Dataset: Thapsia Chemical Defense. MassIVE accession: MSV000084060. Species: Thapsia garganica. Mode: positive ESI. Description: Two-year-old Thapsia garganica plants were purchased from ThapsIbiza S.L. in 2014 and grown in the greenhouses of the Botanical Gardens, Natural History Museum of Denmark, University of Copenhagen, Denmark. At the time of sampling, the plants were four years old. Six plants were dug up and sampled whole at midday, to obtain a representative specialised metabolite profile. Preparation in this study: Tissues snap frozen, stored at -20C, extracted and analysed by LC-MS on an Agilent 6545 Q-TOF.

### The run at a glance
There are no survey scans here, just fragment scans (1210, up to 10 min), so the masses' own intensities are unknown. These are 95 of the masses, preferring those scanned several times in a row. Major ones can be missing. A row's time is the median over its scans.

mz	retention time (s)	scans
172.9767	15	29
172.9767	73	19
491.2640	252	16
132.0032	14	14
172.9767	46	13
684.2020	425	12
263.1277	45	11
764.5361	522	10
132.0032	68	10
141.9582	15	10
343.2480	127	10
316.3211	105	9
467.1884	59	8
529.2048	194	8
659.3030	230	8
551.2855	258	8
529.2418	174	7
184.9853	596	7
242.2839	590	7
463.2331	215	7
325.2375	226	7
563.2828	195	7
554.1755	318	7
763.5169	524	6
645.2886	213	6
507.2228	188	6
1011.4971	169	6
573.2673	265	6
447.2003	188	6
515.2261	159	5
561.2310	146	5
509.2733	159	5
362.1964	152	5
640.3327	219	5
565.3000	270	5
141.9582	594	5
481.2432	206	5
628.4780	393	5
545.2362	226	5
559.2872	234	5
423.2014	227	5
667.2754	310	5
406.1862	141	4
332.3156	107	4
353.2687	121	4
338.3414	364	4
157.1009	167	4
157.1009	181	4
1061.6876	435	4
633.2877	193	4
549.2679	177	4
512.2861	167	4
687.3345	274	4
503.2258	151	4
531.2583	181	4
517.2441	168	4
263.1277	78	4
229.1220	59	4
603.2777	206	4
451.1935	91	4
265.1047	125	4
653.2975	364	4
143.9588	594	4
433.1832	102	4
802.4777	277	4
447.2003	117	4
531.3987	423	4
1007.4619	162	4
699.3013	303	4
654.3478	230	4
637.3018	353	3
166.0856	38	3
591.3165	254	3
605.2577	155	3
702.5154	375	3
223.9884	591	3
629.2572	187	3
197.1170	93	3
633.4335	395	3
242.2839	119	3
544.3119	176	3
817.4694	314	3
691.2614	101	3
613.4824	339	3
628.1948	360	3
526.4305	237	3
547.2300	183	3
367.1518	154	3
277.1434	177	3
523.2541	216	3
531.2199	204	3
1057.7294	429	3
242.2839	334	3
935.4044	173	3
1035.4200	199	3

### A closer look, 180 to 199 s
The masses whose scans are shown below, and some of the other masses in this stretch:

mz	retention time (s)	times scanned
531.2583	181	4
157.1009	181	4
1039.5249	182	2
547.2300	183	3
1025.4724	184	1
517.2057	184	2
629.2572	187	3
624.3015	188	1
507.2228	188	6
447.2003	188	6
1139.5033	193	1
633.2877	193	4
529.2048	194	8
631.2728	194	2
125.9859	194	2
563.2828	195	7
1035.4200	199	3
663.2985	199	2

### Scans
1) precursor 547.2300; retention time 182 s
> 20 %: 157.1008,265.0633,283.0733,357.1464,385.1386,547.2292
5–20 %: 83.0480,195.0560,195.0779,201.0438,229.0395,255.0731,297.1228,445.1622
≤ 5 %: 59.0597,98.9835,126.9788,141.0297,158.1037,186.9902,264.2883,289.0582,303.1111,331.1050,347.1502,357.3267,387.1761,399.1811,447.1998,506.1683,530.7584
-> C27H40KO9+; most likely C27H40O9 as [M+K]+. No structure assigned. This ion alone may not settle the call.
Fragment ions: 547.2292 precursor; 445.1622 C22H30KO7+; 385.1386 C20H26KO5+; 357.1464 C19H26KO4+; 297.1228 C17H22KO2+; 229.0395 C15H10K+; 195.0779 C9H16KO2+; 195.0560 C12H12K+; 157.1008 C12H13+; 98.9835 C2H4KO2+; 83.0480 C5H7O+

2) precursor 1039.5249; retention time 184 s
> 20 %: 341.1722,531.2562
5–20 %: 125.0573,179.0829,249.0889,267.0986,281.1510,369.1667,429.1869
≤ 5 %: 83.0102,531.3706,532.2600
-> Comes out with scan 1, and the two masses fit one molecule, C27H40O9, as [M+K]+ there and [2M+Na]+ here. That would make the ion C54H80NaO18+.
Fragment ions: 267.0986 C15H16NaO3+; 125.0573 C5H10NaO2+

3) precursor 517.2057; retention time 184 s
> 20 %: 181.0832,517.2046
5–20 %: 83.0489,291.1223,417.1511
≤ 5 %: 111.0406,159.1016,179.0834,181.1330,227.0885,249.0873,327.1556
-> C25H34NaO10+; most likely C25H34O10 as [M+Na]+. No structure assigned.
Fragment ions: 517.2046 precursor; 327.1556 C18H24NaO4+; 291.1223 C16H19O5+; 227.0885 C9H16NaO5+; 181.0832 C8H14NaO3+; 159.1016 C8H15O3+; 83.0489 C5H7O+
Structure candidates for C25H34O10 [M+Na]+, most likely first: CC=C(C)C(=O)OC(c1cc(OC)c2c(c1)OCO2)C(C)OC(=O)C(C)(O)C(C)OC(=O)CCC (0.48); CC=C(C)C(=O)OC(c1cc(OC)c2c(c1)OCO2)C(C)OC(=O)C(O)C(C)OC(=O)CC(C)C (0.09); COc1cc(C(OC(=O)C=C(C)C)C(C)OC(=O)C(O)C(C)OC(=O)CC(C)C)cc2c1OCO2 (0.03); none of these (0.40)

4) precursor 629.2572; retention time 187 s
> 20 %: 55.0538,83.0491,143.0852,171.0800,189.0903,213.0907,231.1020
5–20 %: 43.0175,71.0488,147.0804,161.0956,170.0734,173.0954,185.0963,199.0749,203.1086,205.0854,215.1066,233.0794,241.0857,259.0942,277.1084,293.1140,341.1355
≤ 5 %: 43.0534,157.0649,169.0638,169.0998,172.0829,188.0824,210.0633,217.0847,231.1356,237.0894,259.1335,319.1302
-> Ion formula probably C31H42NaO12+. This scan alone may not settle the call.
Fragment ions: 293.1140 C17H18NaO3+; 241.0857 C15H13O3+; 231.1020 C14H15O3+; 215.1066 C14H15O2+; 213.0907 C14H13O2+; 205.0854 C12H13O3+; 199.0749 C13H11O2+; 189.0903 C12H13O2+; 185.0963 C13H13O+; 173.0954 C12H13O+; 171.0800 C12H11O+; 169.0998 C13H13+; 169.0638 C12H9O+; 161.0956 C11H13O+; 147.0804 C10H11O+; 143.0852 C11H11+; 83.0491 C5H7O+; 71.0488 C4H7O+; 55.0538 C4H7+; 43.0534 C3H7+; 43.0175 C2H3O+

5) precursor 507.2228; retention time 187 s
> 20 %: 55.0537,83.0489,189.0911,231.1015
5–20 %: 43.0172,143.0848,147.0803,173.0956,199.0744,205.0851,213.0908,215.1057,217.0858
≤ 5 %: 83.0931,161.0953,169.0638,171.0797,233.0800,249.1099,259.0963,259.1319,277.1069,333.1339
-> Ion formula probably C26H35O10+.
Fragment ions: 333.1339 C18H21O6+; 259.0963 C15H15O4+; 231.1015 C14H15O3+; 217.0858 C13H13O3+; 215.1057 C14H15O2+; 213.0908 C14H13O2+; 205.0851 C12H13O3+; 199.0744 C13H11O2+; 189.0911 C12H13O2+; 173.0956 C12H13O+; 161.0953 C11H13O+; 147.0803 C10H11O+; 143.0848 C11H11+; 83.0489 C5H7O+; 55.0537 C4H7+; 43.0172 C2H3O+

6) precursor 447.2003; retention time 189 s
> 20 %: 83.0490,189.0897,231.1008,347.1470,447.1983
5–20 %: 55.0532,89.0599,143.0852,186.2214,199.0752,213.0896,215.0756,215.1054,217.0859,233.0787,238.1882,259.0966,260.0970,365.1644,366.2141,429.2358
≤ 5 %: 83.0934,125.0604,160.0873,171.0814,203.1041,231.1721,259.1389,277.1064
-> C24H31O8+; most likely C24H30O8 as [M+H]+. No structure assigned.
Fragment ions: 447.1983 precursor; 347.1470 C19H23O6+; 277.1064 C15H17O5+; 259.0966 C15H15O4+; 233.0787 C13H13O4+; 231.1008 C14H15O3+; 217.0859 C13H13O3+; 215.1054 C14H15O2+; 215.0756 C6H15O8+; 213.0896 C14H13O2+; 199.0752 C13H11O2+; 189.0897 C12H13O2+; 143.0852 C11H11+; 89.0599 C4H9O2+; 83.0490 C5H7O+; 55.0532 C4H7+

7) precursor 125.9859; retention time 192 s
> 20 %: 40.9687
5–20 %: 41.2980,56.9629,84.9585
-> Reads as inorganic or metal-containing ion.

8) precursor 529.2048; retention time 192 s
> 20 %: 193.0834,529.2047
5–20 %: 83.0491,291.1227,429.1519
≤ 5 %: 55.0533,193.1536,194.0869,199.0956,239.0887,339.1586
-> [M+Na]+ of C26H34O10, probably Neohelmanthicin A, CC=C(C)C(=O)OC(c1cc(OC)c2c(c1)OCO2)C(C)OC(=O)C(C)(O)C(C)OC(=O)C(C)=CC.
Fragment ions: 529.2047 precursor; 291.1227 C16H19O5+ from *C(C)C(OC(=O)C(C)=CC)c1cc(OC)c2c(c1)OCO2; 239.0887 C10H16NaO5+; 193.0834 C9H14NaO3+; 83.0491 C5H7O+ from *C(=O)C(C)=CC
Structure candidates for C26H34O10 [M+Na]+, most likely first: Neohelmanthicin A, CC=C(C)C(=O)OC(c1cc(OC)c2c(c1)OCO2)C(C)OC(=O)C(C)(O)C(C)OC(=O)C(C)=CC (0.73); CC=C(C)C(=O)OC(c1cc(OC)c2c(c1)OCO2)C(C)OC(=O)C(C)(OC(=O)C(C)=CC)C(C)O (0.03); none of these (0.24)

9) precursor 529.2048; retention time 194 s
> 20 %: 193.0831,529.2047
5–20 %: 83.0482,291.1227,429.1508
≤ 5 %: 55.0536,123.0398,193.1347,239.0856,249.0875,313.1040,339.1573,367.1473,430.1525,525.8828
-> [M+Na]+ of C26H34O10, probably Neohelmanthicin A, CC=C(C)C(=O)OC(c1cc(OC)c2c(c1)OCO2)C(C)OC(=O)C(C)(O)C(C)OC(=O)C(C)=CC. Class: Benzodioxoles.
Fragment ions: 529.2047 precursor; 291.1227 C16H19O5+ from *C(C)C(OC(=O)C(C)=CC)c1cc(OC)c2c(c1)OCO2; 193.0831 C9H14NaO3+; 83.0482 C5H7O+ from *C(=O)C(C)=CC; 55.0536 C4H7+ from *C(C)=CC
Structure candidates for C26H34O10 [M+Na]+, most likely first: Neohelmanthicin A, CC=C(C)C(=O)OC(c1cc(OC)c2c(c1)OCO2)C(C)OC(=O)C(C)(O)C(C)OC(=O)C(C)=CC (0.72); CC=C(C)C(=O)OC(c1cc(OC)c2c(c1)OCO2)C(C)OC(=O)C(C)(OC(=O)C(C)=CC)C(C)O (0.03); none of these (0.25)

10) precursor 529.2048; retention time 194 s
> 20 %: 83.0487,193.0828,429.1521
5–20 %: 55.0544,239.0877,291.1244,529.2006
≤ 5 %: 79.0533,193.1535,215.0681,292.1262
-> [M+Na]+ of C26H34O10, probably Neohelmanthicin A, CC=C(C)C(=O)OC(c1cc(OC)c2c(c1)OCO2)C(C)OC(=O)C(C)(O)C(C)OC(=O)C(C)=CC. Class: Benzodioxoles.
Fragment ions: 529.2006 precursor; 239.0877 C10H16NaO5+; 193.0828 C9H14NaO3+; 83.0487 C5H7O+ from *C(=O)C(C)=CC; 55.0544 C4H7+ from *C(C)=CC
Structure candidates for C26H34O10 [M+Na]+, most likely first: Neohelmanthicin A, CC=C(C)C(=O)OC(c1cc(OC)c2c(c1)OCO2)C(C)OC(=O)C(C)(O)C(C)OC(=O)C(C)=CC (0.73); CC=C(C)C(=O)OC(c1cc(OC)c2c(c1)OCO2)C(C)OC(=O)C(C)(OC(=O)C(C)=CC)C(C)O (0.03); none of these (0.24)

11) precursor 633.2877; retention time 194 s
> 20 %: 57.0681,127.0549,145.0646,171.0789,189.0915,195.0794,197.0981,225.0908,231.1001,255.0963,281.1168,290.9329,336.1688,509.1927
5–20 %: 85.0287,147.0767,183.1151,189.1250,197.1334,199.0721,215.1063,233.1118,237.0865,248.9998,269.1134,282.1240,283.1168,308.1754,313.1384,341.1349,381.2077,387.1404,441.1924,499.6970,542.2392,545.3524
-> C31H46NaO12+; most likely C31H46O12 as [M+Na]+. No structure assigned. This scan alone may not settle the call.
Fragment ions: 381.2077 C24H29O4+; 313.1384 C17H22NaO4+; 283.1168 C14H19O6+; 282.1240 C18H18O3+•; 281.1168 C18H17O3+; 269.1134 C15H18NaO3+; 248.9998 C9H6NaO7+; 237.0865 C14H14NaO2+; 225.0908 C15H13O2+; 215.1063 C14H15O2+; 199.0721 C11H12NaO2+; 197.1334 C15H17+; 195.0794 C14H11O+; 189.1250 C11H18NaO+; 189.0915 C12H13O2+; 171.0789 C12H11O+; 147.0767 C8H12NaO+; 145.0646 C10H9O+; 127.0549 C10H7+; 85.0287 C4H5O2+

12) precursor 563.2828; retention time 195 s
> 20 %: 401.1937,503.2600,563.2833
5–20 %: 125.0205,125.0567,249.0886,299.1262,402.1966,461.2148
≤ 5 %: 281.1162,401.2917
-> Ion formula probably C28H44NaO10+.
Fragment ions: 563.2833 precursor; 503.2600 C26H40NaO8+ (loss of C2H4O2); 401.1937 C21H30NaO6+; 125.0567 C5H10NaO2+; 125.0205 C4H6NaO3+

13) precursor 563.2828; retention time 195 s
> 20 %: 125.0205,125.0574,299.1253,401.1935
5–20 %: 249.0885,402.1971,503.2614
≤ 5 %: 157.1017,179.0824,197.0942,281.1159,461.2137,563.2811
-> Ion formula probably C28H44NaO10+.
Fragment ions: 563.2811 precursor; 401.1935 C21H30NaO6+; 157.1017 C12H13+; 125.0574 C5H10NaO2+; 125.0205 C4H6NaO3+

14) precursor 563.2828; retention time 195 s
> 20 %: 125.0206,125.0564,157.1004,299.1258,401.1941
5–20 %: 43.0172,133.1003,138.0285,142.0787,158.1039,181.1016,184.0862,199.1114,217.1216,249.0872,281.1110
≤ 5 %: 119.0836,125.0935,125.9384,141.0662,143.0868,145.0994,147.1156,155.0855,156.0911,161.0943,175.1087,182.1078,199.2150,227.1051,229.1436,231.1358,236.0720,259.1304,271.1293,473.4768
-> By mass alone: 157.1004 C12H13+, 138.0285 C5H4N3O2+, 133.1003 C10H13+, 43.0172 C2H3O+.

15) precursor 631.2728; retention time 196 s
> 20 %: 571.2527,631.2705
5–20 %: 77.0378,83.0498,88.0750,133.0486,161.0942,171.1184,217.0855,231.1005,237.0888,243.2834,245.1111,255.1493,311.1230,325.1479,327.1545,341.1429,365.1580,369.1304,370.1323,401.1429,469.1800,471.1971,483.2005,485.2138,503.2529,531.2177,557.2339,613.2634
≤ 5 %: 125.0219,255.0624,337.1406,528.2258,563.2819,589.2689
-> Ion formula probably C31H44NaO12+.
Fragment ions: 631.2705 precursor; 613.2634 C31H42NaO11+ (loss of H2O); 485.2138 C25H34NaO8+; 483.2005 C25H32NaO8+; 469.1800 C24H30NaO8+; 341.1429 C13H25O10+; 327.1545 C18H24NaO4+; 325.1479 C13H25O9+; 311.1230 C17H20NaO4+; 255.0624 C13H12NaO4+; 231.1005 C14H15O3+; 217.0855 C13H13O3+; 161.0942 C9H14NaO+; 133.0486 C5H9O4+; 125.0219 C6H5O3+; 83.0498 C5H7O+; 77.0378 C6H5+

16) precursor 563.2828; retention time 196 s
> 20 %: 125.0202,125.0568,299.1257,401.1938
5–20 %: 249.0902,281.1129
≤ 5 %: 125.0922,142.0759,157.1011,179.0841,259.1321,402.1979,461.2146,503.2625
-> Ion formula probably C28H44NaO10+.
Fragment ions: 401.1938 C21H30NaO6+; 281.1129 C16H18NaO3+; 249.0902 C17H13O2+; 179.0841 C14H11+; 157.1011 C12H13+; 125.0568 C5H10NaO2+; 125.0202 C4H6NaO3+

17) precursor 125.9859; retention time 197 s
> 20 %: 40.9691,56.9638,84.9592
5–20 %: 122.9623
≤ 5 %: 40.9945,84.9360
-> Reads as inorganic or metal-containing ion.

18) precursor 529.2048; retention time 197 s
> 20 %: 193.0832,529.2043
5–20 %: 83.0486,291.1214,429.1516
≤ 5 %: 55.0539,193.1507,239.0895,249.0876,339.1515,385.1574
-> [M+Na]+ of C26H34O10, probably Neohelmanthicin A, CC=C(C)C(=O)OC(c1cc(OC)c2c(c1)OCO2)C(C)OC(=O)C(C)(O)C(C)OC(=O)C(C)=CC. Class: Benzodioxoles.
Fragment ions: 529.2043 precursor; 193.0832 C9H14NaO3+; 83.0486 C5H7O+ from *C(=O)C(C)=CC
Structure candidates for C26H34O10 [M+Na]+, most likely first: Neohelmanthicin A, CC=C(C)C(=O)OC(c1cc(OC)c2c(c1)OCO2)C(C)OC(=O)C(C)(O)C(C)OC(=O)C(C)=CC (0.72); CC=C(C)C(=O)OC(c1cc(OC)c2c(c1)OCO2)C(C)OC(=O)C(C)(OC(=O)C(C)=CC)C(C)O (0.03); none of these (0.25)

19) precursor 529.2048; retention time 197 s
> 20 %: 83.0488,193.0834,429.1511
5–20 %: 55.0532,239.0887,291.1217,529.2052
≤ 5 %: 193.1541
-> [M+Na]+ of C26H34O10, probably Neohelmanthicin A, CC=C(C)C(=O)OC(c1cc(OC)c2c(c1)OCO2)C(C)OC(=O)C(C)(O)C(C)OC(=O)C(C)=CC.
Fragment ions: 529.2052 precursor; 291.1217 C16H19O5+ from *C(C)C(OC(=O)C(C)=CC)c1cc(OC)c2c(c1)OCO2; 239.0887 C10H16NaO5+; 193.0834 C9H14NaO3+; 83.0488 C5H7O+ from *C(=O)C(C)=CC; 55.0532 C4H7+ from *C(C)=CC
Structure candidates for C26H34O10 [M+Na]+, most likely first: Neohelmanthicin A, CC=C(C)C(=O)OC(c1cc(OC)c2c(c1)OCO2)C(C)OC(=O)C(C)(O)C(C)OC(=O)C(C)=CC (0.73); CC=C(C)C(=O)OC(c1cc(OC)c2c(c1)OCO2)C(C)OC(=O)C(C)(OC(=O)C(C)=CC)C(C)O (0.03); none of these (0.24)

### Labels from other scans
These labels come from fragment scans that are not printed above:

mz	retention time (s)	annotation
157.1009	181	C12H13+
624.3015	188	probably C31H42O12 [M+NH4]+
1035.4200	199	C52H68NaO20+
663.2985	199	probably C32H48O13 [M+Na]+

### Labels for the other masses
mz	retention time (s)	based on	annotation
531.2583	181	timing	probably [M+Na]+ of the molecule that gives 547.2300 (C27H40O9)
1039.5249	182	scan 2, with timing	probably [2M+Na]+ of the molecule that gives 547.2300 (C27H40O9)
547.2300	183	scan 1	probably C27H40O9 [M+K]+
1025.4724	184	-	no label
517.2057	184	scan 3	probably C25H34O10 [M+Na]+
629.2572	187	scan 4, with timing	probably [M+Na]+ of the molecule that gives 624.3015 (C31H42O12)
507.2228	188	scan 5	tentatively C26H35O10+
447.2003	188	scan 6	probably C24H30O8 [M+H]+
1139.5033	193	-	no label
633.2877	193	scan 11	probably C31H46O12 [M+Na]+
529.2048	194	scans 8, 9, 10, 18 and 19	likely Neohelmanthicin A, C26H34O10 [M+Na]+
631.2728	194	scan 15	tentatively C31H44NaO12+
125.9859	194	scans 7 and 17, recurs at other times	probably an inorganic or metal-containing ion (perhaps background, or a peak's tail)
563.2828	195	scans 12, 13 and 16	tentatively C28H44NaO10+

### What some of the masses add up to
- At 183 s, 3 masses probably come from one molecule, C27H40O9: 547.2300 [M+K]+, 531.2583 [M+Na]+ and 1039.5249 [2M+Na]+.
- At 188 s, 2 masses probably come from one molecule, C31H42O12: 624.3015 [M+NH4]+ and 629.2572 [M+Na]+.